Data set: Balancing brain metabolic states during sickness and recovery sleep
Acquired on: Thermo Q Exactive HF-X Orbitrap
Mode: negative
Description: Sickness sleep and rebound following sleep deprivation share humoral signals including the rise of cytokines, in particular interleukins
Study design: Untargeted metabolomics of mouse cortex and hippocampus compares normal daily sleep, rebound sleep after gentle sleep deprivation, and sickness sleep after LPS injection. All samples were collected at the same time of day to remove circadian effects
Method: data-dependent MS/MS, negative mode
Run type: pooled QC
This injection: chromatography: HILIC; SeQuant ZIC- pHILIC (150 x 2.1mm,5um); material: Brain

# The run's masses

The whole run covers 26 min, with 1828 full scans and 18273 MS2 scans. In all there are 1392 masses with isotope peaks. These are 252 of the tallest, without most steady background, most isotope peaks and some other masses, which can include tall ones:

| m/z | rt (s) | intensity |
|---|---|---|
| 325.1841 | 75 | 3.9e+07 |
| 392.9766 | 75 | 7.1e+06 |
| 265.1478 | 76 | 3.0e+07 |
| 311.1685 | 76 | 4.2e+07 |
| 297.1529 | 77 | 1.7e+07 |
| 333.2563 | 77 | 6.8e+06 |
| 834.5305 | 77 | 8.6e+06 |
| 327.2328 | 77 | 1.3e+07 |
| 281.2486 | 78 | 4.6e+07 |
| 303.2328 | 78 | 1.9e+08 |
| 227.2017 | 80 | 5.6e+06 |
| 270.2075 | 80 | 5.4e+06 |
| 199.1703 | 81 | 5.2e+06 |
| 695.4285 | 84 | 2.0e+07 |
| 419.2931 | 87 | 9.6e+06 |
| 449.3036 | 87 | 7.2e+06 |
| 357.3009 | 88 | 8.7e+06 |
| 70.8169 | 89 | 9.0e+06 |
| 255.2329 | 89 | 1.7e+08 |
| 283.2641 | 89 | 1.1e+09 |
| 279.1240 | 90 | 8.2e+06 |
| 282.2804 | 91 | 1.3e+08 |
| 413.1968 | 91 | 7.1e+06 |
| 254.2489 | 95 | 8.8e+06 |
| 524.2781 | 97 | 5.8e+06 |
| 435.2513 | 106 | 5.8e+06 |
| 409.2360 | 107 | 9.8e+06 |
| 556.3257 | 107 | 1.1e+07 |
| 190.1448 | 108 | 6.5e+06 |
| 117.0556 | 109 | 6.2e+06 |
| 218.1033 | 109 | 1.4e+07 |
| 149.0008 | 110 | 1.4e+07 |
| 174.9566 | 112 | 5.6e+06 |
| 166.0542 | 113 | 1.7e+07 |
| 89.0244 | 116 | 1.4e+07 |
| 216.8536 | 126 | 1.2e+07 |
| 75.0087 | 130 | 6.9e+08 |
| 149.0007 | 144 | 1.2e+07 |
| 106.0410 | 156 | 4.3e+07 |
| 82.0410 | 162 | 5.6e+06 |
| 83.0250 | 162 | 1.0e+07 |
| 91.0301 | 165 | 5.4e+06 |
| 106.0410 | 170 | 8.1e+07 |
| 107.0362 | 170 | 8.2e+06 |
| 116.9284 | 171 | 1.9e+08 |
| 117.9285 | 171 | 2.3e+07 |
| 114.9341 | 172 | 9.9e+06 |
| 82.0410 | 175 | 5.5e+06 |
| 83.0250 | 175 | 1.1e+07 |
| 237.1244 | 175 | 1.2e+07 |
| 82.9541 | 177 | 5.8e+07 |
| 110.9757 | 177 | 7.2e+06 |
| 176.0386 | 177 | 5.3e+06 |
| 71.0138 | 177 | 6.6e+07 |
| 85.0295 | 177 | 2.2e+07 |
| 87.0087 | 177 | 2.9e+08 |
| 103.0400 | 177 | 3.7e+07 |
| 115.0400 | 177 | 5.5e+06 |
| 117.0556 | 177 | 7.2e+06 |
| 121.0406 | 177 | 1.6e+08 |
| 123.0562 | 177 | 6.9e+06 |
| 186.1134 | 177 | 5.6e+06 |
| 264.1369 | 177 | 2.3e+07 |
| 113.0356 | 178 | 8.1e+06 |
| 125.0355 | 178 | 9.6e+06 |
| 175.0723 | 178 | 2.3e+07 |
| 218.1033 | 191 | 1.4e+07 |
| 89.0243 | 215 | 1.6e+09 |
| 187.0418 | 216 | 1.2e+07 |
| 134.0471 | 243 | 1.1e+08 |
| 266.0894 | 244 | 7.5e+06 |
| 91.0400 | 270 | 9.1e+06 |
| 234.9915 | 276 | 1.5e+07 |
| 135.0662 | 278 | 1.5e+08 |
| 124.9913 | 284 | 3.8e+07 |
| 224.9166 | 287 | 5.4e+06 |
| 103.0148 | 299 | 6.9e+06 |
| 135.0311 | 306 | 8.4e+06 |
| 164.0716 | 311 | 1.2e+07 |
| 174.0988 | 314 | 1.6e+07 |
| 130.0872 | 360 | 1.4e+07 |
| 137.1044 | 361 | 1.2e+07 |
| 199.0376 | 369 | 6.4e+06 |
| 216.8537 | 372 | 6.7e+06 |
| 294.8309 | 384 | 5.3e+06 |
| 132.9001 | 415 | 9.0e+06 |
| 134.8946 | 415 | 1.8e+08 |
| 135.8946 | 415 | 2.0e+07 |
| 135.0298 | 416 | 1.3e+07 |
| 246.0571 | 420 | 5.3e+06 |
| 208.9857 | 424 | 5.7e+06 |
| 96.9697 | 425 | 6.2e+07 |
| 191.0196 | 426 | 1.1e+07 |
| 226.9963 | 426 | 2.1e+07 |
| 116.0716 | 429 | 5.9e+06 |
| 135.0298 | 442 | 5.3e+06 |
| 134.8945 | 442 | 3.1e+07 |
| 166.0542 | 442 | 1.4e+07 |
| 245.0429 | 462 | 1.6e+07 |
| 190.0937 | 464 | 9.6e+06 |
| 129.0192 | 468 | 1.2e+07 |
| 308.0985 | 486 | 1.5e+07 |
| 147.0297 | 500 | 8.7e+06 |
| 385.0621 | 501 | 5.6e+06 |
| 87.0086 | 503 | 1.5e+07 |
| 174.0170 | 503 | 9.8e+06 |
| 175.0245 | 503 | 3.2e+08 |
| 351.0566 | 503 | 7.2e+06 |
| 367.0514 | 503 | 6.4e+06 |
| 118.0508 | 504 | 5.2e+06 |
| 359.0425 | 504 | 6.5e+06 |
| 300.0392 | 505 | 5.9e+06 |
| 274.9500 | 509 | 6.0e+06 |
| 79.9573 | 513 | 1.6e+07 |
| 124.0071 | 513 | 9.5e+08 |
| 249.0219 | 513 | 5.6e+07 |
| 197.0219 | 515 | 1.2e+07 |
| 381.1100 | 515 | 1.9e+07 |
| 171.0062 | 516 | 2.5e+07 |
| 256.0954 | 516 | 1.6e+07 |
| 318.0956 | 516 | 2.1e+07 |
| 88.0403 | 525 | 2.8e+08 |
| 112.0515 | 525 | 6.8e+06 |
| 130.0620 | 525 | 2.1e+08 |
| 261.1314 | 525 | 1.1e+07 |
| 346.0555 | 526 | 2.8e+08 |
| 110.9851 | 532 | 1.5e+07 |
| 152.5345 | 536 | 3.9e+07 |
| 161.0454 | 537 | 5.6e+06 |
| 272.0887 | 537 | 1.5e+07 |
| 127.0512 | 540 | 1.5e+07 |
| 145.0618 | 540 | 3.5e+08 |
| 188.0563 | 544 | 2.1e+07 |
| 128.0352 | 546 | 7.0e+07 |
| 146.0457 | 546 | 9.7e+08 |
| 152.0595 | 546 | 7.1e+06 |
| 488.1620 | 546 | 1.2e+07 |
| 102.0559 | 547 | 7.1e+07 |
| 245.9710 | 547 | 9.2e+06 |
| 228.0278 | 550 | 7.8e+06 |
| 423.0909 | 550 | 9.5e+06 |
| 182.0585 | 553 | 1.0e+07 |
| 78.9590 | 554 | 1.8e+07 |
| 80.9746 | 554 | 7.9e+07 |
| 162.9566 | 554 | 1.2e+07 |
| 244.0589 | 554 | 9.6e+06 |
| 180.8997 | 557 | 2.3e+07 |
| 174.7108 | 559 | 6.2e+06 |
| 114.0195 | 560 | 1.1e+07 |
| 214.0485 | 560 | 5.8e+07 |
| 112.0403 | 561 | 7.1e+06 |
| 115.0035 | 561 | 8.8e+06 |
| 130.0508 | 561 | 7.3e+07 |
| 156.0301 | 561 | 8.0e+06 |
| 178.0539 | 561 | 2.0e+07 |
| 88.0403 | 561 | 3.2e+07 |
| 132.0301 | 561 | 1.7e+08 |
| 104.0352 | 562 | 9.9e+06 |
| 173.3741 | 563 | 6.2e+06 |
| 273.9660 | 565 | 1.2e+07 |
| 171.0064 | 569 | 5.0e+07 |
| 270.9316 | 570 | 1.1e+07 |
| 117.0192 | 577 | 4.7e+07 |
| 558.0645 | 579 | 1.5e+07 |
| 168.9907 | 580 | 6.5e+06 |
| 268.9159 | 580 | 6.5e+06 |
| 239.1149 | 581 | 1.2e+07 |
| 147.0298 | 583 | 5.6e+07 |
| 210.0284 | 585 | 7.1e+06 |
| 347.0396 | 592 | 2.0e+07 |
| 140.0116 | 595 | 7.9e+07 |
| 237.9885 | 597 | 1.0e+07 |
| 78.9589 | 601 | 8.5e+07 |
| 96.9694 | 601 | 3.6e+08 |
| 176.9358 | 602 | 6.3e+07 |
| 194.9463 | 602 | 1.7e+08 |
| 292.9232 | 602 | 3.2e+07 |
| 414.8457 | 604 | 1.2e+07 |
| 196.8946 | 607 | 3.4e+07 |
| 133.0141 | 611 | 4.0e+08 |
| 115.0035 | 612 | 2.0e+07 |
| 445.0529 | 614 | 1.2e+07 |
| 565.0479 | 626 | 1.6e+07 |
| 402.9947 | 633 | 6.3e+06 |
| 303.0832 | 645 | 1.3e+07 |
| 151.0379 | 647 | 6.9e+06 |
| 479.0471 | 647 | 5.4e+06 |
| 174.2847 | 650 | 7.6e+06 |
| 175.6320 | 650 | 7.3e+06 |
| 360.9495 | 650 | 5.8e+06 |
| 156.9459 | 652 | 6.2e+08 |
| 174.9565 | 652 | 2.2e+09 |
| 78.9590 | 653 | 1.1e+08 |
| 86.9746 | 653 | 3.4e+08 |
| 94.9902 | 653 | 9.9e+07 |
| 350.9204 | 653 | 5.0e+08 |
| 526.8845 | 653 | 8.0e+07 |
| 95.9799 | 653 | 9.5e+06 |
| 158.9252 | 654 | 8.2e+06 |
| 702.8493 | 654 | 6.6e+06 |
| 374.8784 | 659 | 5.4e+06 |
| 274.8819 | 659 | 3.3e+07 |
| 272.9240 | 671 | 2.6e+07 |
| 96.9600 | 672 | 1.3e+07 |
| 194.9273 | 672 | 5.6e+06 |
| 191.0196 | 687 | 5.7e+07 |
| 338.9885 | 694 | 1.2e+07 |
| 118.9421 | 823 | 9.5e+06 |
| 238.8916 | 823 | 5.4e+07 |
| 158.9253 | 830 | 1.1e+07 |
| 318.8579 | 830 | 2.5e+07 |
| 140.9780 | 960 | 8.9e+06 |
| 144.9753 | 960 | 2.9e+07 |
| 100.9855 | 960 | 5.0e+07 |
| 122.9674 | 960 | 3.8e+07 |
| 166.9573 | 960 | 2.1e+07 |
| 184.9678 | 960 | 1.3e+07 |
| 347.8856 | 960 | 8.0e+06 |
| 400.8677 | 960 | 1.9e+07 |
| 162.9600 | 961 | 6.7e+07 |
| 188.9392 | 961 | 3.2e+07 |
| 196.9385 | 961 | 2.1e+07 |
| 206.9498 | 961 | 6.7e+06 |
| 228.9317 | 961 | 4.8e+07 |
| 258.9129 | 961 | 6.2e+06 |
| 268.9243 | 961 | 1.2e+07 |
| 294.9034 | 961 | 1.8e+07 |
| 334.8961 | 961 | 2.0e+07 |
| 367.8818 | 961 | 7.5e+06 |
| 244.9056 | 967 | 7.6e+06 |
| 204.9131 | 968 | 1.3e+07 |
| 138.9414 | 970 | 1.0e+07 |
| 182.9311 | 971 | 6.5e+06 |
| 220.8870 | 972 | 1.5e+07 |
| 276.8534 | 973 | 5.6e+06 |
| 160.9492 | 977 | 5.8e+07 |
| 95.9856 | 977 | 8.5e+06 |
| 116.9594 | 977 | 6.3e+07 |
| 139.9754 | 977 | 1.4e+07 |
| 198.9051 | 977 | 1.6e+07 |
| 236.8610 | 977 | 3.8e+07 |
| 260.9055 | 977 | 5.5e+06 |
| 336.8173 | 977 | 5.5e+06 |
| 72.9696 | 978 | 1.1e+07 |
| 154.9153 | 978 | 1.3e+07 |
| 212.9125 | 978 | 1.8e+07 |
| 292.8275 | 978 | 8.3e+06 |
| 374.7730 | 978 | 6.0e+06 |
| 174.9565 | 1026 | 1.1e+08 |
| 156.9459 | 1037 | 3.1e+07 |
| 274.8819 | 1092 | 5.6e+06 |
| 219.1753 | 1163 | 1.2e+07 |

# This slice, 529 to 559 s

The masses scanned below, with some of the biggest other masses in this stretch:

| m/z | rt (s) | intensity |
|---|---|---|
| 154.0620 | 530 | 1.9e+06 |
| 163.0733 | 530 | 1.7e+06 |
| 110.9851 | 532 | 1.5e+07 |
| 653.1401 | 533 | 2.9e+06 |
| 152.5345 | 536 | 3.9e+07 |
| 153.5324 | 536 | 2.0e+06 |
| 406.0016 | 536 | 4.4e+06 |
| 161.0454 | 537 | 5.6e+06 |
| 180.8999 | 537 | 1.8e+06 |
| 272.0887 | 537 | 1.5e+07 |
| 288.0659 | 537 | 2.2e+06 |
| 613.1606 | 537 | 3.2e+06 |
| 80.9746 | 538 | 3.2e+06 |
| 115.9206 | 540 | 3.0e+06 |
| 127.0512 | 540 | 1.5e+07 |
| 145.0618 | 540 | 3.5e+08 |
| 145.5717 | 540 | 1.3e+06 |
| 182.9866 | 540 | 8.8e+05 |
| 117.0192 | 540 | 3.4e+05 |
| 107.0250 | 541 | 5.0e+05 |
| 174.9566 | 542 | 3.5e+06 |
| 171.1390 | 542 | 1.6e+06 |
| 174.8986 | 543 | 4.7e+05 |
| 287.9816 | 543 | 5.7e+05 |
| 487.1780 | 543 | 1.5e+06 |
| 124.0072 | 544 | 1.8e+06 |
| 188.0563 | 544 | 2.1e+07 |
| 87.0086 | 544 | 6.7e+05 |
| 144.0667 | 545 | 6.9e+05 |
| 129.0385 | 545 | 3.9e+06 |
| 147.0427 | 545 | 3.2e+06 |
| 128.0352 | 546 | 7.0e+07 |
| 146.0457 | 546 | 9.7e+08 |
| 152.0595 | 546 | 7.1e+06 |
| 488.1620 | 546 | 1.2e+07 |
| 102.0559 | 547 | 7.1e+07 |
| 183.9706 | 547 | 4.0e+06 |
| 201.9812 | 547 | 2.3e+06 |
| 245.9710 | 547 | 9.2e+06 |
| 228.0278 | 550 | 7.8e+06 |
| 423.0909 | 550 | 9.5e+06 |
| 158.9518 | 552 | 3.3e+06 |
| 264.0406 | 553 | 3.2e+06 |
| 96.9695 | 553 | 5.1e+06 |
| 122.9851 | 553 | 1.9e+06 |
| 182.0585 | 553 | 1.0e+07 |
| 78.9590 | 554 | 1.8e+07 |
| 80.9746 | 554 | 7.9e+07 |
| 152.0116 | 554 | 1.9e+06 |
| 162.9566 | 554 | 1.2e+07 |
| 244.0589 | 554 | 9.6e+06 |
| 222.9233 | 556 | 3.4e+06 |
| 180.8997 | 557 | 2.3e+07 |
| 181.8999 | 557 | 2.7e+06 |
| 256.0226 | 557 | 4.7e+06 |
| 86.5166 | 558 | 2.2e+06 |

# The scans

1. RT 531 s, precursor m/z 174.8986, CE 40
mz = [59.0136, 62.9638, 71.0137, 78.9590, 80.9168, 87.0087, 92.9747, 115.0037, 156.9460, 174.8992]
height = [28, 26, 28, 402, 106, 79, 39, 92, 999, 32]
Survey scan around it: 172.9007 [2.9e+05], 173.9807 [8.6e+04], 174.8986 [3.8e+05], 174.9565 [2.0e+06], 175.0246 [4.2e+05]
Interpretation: Reads as inorganic or metal-containing ion. The spectrum may be mixed.

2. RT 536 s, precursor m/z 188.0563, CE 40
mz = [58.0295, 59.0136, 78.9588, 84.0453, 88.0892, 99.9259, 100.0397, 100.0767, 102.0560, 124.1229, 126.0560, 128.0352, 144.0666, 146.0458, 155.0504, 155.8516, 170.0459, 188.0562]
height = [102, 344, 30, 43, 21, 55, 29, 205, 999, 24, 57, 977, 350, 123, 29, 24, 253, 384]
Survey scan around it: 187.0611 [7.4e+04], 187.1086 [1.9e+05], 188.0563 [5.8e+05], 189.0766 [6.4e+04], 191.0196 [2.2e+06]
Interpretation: Level 2: N-acetyl-dl-glutamic acid | C7H11NO5 | [M-H]- | CC(=O)NC(CCC(=O)O)C(=O)O.
Peaks: 58.0295: C2H4NO-; 59.0136: C2H3O2- acetate or sugar cross-ring ion; 84.0453: C4H6NO-; 100.0397: C4H6NO2- (C3H4O3 lost); 100.0767: C5H10NO- (C2O4 lost); 102.0560: C4H8NO2- (C3H2O3 lost); 126.0560: C6H8NO2- (CH2O3 lost); 128.0352: C5H6NO3- (C2H4O2 lost); 144.0666: C6H10NO3- (CO2 lost); 146.0458: C5H8NO4- (C2H2O lost); 170.0459: C7H8NO4- (H2O lost); 188.0562: C7H10NO5- (precursor)

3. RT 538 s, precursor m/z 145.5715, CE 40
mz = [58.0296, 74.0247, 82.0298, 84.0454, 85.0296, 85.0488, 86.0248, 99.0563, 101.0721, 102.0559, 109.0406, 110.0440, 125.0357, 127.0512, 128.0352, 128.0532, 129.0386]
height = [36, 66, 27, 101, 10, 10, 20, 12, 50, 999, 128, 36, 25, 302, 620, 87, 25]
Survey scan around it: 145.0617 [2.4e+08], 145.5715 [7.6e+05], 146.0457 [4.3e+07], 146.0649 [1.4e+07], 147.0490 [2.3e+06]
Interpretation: Unknown. The spectrum may be mixed.

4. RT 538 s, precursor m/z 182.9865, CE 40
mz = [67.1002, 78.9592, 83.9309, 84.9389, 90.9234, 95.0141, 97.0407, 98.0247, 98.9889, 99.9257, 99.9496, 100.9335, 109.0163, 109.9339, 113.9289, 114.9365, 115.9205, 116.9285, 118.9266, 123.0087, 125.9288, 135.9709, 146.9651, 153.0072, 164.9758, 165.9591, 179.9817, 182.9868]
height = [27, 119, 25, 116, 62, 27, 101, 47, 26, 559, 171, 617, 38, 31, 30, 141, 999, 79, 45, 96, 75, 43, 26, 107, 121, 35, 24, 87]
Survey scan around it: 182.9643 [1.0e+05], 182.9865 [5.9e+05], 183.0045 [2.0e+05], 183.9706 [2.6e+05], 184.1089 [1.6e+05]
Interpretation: Reads as inorganic or metal-containing ion.

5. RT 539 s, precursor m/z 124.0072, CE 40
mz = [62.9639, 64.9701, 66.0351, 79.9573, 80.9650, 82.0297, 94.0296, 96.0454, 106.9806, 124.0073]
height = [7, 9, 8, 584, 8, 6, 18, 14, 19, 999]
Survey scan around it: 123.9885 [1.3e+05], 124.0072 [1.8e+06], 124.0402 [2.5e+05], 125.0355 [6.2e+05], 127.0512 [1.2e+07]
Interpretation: Best structure, with high confidence: Taurine, NCCS(=O)(=O)O (C2H7NO3S, [M-H]-).
Structure candidates for C2H7NO3S [M-H]-, most likely first: Taurine, NCCS(=O)(=O)O: 97%; not listed: 3%

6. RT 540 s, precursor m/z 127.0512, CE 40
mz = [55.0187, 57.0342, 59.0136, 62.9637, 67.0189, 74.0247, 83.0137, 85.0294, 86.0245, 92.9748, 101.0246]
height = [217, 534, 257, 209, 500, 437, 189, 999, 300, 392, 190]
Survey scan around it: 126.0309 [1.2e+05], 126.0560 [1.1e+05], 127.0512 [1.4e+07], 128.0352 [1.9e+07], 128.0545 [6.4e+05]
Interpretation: Ion formula C5H7N2O2-; adduct and structure open.
Peaks: 55.0187: C3H3O- (C2H4N2O lost); 57.0342: C3H5O- (C2H2N2O lost); 59.0136: C2H3O2- (C3H4N2 lost); 67.0189: C4H3O- (CH4N2O lost); 74.0247: C2H4NO2- (C3H3N lost); 83.0137: C4H3O2- (CH4N2 lost); 85.0294: C4H5O2- (CH2N2 lost); 86.0245: C3H4NO2- (C2H3N lost)

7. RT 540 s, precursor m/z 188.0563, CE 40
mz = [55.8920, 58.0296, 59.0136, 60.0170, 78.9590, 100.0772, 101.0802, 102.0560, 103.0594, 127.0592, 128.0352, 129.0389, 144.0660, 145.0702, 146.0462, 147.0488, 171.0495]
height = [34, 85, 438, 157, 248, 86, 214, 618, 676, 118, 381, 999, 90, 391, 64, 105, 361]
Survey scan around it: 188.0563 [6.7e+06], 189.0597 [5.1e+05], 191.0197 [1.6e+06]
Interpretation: Ion formula C7H10NO5-; adduct and structure open. Much of the strong signal is not assigned to this ion.

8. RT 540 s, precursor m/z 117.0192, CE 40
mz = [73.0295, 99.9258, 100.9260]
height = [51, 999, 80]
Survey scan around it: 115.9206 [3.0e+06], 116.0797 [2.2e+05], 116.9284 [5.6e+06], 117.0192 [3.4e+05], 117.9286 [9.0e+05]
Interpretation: Ion formula C4H5O4-; adduct and structure open. The spectrum may be mixed.

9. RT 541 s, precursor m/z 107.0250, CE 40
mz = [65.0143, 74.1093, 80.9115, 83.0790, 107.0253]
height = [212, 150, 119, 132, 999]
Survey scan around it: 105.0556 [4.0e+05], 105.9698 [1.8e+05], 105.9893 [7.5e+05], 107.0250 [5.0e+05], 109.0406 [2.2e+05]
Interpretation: Ion C5H3N2O-, likely [M-H]- of C5H4N2O; structure open.

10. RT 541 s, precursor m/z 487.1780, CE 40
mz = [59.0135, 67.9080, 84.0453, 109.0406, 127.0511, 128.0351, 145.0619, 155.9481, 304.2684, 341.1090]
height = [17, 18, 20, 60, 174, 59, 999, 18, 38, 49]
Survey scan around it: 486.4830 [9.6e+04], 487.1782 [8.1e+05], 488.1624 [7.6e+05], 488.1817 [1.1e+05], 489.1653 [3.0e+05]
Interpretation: Candidate ion formulas, none certain: C17H31N2O14-, score 0.87. If C17H31N2O14-: fragments: 341.1090 C12H21O11-, 145.0619 C5H9N2O3-, 128.0351 C5H6NO3-, 127.0511 C5H7N2O2-, 109.0406 C5H5N2O-.

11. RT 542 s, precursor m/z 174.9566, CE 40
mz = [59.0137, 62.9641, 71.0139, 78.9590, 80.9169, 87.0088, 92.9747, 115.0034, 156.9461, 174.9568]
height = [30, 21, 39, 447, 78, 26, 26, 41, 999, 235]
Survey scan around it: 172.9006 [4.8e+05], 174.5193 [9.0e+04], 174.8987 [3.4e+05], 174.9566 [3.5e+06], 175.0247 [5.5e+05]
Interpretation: [M-H]- of CH6O6P2; a weak lead is Medronic acid, O=P(O)(O)CP(=O)(O)O or something close to it.
Structure candidates for CH6O6P2 [M-H]-, most likely first: Medronic acid, O=P(O)(O)CP(=O)(O)O: 46%; [hydroxy(hydroxymethyl)phosphoryl]phosphonic acid, O=P(O)(O)P(=O)(O)CO: 5%; not listed: 49%
Peaks: 78.9590: O3P- (CH5O3P lost); 156.9461: CH3O5P2- (H2O lost); 174.9568: CH5O6P2- (precursor)

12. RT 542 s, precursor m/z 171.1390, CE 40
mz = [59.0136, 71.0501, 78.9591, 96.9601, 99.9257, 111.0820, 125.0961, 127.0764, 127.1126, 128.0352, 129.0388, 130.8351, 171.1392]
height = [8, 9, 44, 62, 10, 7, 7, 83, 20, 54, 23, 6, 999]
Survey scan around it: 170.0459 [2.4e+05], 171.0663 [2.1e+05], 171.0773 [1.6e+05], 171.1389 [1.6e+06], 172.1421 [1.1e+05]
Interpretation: Ion C10H19O2-, likely [M-H]- of C10H20O2; structure open.

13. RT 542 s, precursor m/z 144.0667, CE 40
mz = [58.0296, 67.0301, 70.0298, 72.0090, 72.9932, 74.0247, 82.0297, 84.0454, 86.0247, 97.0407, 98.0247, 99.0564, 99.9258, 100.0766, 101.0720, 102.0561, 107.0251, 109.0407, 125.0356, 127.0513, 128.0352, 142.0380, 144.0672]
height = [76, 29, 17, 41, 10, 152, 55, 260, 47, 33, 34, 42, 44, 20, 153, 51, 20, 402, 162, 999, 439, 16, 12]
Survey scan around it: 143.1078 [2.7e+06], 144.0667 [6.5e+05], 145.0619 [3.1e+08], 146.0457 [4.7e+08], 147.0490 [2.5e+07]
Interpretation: Appears at about the same time as scan 2, whose fragments include this mass, so it may be a piece formed before the scan. From this scan alone: Unknown. The spectrum may be mixed.

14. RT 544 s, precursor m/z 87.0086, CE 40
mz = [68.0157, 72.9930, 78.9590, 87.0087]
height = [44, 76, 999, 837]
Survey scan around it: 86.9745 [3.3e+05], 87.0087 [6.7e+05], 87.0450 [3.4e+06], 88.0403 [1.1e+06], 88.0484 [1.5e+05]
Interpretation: Best ion formula, uncertain: C3H3O3-. The spectrum may be mixed.

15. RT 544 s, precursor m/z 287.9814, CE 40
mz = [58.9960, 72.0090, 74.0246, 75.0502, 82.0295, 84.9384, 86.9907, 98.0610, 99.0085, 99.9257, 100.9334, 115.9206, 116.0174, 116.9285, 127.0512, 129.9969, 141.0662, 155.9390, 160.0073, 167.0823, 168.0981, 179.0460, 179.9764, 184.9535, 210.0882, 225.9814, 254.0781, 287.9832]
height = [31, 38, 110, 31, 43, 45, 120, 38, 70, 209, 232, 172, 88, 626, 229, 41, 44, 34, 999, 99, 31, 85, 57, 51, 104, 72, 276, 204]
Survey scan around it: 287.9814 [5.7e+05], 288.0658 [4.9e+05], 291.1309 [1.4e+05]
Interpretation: No annotation.

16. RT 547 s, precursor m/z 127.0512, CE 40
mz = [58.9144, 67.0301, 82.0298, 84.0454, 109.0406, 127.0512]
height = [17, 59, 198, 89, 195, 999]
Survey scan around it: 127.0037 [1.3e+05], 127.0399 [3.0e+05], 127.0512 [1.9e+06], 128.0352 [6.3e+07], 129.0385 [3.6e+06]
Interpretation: Ion formula C5H7N2O2-; adduct and structure open.
Peaks: 67.0301: C3H3N2- (C2H4O2 lost); 82.0298: C4H4NO- (CH3NO lost); 84.0454: C4H6NO- (HNCO lost); 109.0406: C5H5N2O- (H2O lost); 127.0512: C5H7N2O2- (precursor)

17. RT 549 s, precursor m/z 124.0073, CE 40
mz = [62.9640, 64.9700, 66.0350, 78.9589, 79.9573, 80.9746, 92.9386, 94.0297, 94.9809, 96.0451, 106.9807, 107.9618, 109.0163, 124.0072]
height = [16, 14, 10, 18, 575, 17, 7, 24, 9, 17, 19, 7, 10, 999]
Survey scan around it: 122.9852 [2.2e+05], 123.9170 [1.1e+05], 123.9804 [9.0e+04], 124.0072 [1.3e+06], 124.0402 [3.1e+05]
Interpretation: Best structure, with high confidence: Taurine, NCCS(=O)(=O)O (C2H7NO3S, [M-H]-).
Structure candidates for C2H7NO3S [M-H]-, most likely first: Taurine, NCCS(=O)(=O)O: 95%; not listed: 5%

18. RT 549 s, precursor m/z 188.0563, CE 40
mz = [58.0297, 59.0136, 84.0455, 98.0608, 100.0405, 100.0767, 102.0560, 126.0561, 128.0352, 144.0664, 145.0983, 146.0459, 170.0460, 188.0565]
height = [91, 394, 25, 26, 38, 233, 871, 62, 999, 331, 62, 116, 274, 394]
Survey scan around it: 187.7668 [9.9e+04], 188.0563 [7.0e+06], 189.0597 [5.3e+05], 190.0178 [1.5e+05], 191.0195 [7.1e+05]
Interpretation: Neutral formula C7H11NO5 ([M-H]-); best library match N-acetyl-dl-glutamic acid, SMILES CC(=O)NC(CCC(=O)O)C(=O)O.
Peaks: 58.0297: C2H4NO-; 59.0136: C2H3O2- acetate or sugar cross-ring ion; 84.0455: C4H6NO-; 100.0405: C4H6NO2- (C3H4O3 lost); 100.0767: C5H10NO- (C2O4 lost); 102.0560: C4H8NO2- (C3H2O3 lost); 126.0561: C6H8NO2- (CH2O3 lost); 128.0352: C5H6NO3- (C2H4O2 lost); 144.0664: C6H10NO3- (CO2 lost); 146.0459: C5H8NO4- (C2H2O lost); 170.0460: C7H8NO4- (H2O lost); 188.0565: C7H10NO5- (precursor)

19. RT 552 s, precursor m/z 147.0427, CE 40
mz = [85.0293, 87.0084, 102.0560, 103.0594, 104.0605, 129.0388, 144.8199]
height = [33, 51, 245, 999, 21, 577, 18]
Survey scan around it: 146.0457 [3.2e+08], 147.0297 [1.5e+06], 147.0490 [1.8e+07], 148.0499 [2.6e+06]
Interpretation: No annotation. The spectrum may be mixed.

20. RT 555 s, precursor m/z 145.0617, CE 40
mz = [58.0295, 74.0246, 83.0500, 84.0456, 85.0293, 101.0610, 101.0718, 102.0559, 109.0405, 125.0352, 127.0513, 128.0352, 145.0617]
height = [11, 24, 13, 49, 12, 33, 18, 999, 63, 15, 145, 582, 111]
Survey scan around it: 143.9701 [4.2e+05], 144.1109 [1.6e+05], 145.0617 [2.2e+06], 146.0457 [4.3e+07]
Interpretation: Best structure, with high confidence: Glutamine, NC(=O)CCC(N)C(=O)O (C5H10N2O3, [M-H]-).
Structure candidates for C5H10N2O3 [M-H]-, most likely first: Glutamine, NC(=O)CCC(N)C(=O)O: 90%; not listed: 10%
Peaks: 84.0456: C4H6NO- (CH3NO2 lost); 102.0559: C4H8NO2- (HNCO lost); 109.0405: C5H5N2O- (2 H2O lost); 127.0513: C5H7N2O2- (H2O lost); 128.0352: C5H6NO3- (NH3 lost); 145.0617: C5H9N2O3- (precursor)

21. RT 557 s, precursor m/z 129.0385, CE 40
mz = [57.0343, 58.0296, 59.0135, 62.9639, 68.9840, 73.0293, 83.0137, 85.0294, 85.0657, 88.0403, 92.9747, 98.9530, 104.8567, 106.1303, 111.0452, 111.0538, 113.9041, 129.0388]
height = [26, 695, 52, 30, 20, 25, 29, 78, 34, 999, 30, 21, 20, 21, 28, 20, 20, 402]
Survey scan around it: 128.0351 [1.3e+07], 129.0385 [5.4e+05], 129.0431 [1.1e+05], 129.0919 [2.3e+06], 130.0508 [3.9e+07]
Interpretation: Best ion formula, uncertain: C5H6NO3-. The selected precursor is its M+1 isotope peak. The spectrum may be mixed.

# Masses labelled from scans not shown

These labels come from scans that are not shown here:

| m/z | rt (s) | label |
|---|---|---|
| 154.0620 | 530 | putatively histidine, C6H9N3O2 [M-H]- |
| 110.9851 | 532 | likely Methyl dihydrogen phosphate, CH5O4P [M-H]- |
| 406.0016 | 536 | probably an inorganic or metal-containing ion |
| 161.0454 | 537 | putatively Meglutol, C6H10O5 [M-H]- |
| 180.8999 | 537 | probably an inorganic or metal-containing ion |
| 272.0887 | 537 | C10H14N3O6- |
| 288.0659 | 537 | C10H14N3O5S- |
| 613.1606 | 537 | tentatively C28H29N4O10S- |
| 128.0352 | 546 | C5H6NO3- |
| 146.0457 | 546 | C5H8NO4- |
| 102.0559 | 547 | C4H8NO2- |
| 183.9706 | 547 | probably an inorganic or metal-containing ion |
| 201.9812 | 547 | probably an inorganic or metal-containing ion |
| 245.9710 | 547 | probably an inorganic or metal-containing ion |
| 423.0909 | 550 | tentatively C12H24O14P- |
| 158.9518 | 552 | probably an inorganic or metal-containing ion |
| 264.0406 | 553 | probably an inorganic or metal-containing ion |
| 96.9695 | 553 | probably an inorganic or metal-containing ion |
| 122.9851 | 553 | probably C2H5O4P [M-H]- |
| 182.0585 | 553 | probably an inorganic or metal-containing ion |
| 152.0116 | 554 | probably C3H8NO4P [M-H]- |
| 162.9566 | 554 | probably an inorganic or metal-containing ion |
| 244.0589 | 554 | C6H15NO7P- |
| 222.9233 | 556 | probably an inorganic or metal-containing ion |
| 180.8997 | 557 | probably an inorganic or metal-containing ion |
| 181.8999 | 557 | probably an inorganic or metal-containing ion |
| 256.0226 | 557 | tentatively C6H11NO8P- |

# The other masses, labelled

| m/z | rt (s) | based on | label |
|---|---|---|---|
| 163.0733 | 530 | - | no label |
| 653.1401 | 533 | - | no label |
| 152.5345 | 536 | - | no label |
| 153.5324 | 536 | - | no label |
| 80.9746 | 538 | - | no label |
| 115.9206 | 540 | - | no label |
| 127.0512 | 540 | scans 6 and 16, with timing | C5H7N2O2-, probably an in-source fragment of the molecule that gives 145.0618 (Glutamine) |
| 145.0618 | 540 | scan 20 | Glutamine, C5H10N2O3 [M-H]- |
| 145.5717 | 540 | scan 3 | no label |
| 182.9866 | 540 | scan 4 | probably an inorganic or metal-containing ion |
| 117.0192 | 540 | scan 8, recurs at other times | probably C4H5O4- (the spectrum may be mixed) (perhaps background, or a peak's tail) |
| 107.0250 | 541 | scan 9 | probably C5H4N2O [M-H]- |
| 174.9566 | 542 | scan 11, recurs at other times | tentatively Medronic acid or an isomer, CH6O6P2 [M-H]- (perhaps background, or a peak's tail) |
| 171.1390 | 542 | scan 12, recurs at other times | probably C10H20O2 [M-H]- (perhaps background, or a peak's tail) |
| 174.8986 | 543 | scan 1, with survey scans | probably an isotope peak of 172.9007 |
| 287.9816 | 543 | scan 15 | no label |
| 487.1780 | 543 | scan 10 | no label |
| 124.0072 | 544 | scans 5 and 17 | Taurine, C2H7NO3S [M-H]- |
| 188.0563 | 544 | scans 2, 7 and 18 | putatively N-acetyl-dl-glutamic acid, C7H11NO5 [M-H]- |
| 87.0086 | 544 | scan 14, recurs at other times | tentatively C3H3O3- (the spectrum may be mixed) (perhaps background, or a peak's tail) |
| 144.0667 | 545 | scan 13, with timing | probably an in-source fragment of the molecule that gives 188.0563 (putatively N-acetyl-dl-glutamic acid) |
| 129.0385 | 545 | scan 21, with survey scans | probably an isotope peak of 128.0352 |
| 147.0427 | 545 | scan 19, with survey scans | probably an isotope peak of 146.0457 |
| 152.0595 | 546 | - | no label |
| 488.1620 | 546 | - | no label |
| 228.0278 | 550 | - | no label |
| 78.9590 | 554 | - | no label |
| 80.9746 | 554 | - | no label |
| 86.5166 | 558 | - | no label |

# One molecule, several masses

- At 540 s, 2 masses probably come from one molecule, Glutamine (C5H10N2O3): 145.0618 [M-H]- and 127.0512 fragment.
- At 544 s, 2 masses probably come from one molecule, putatively N-acetyl-dl-glutamic acid (C7H11NO5): 188.0563 [M-H]- and 144.0667 fragment.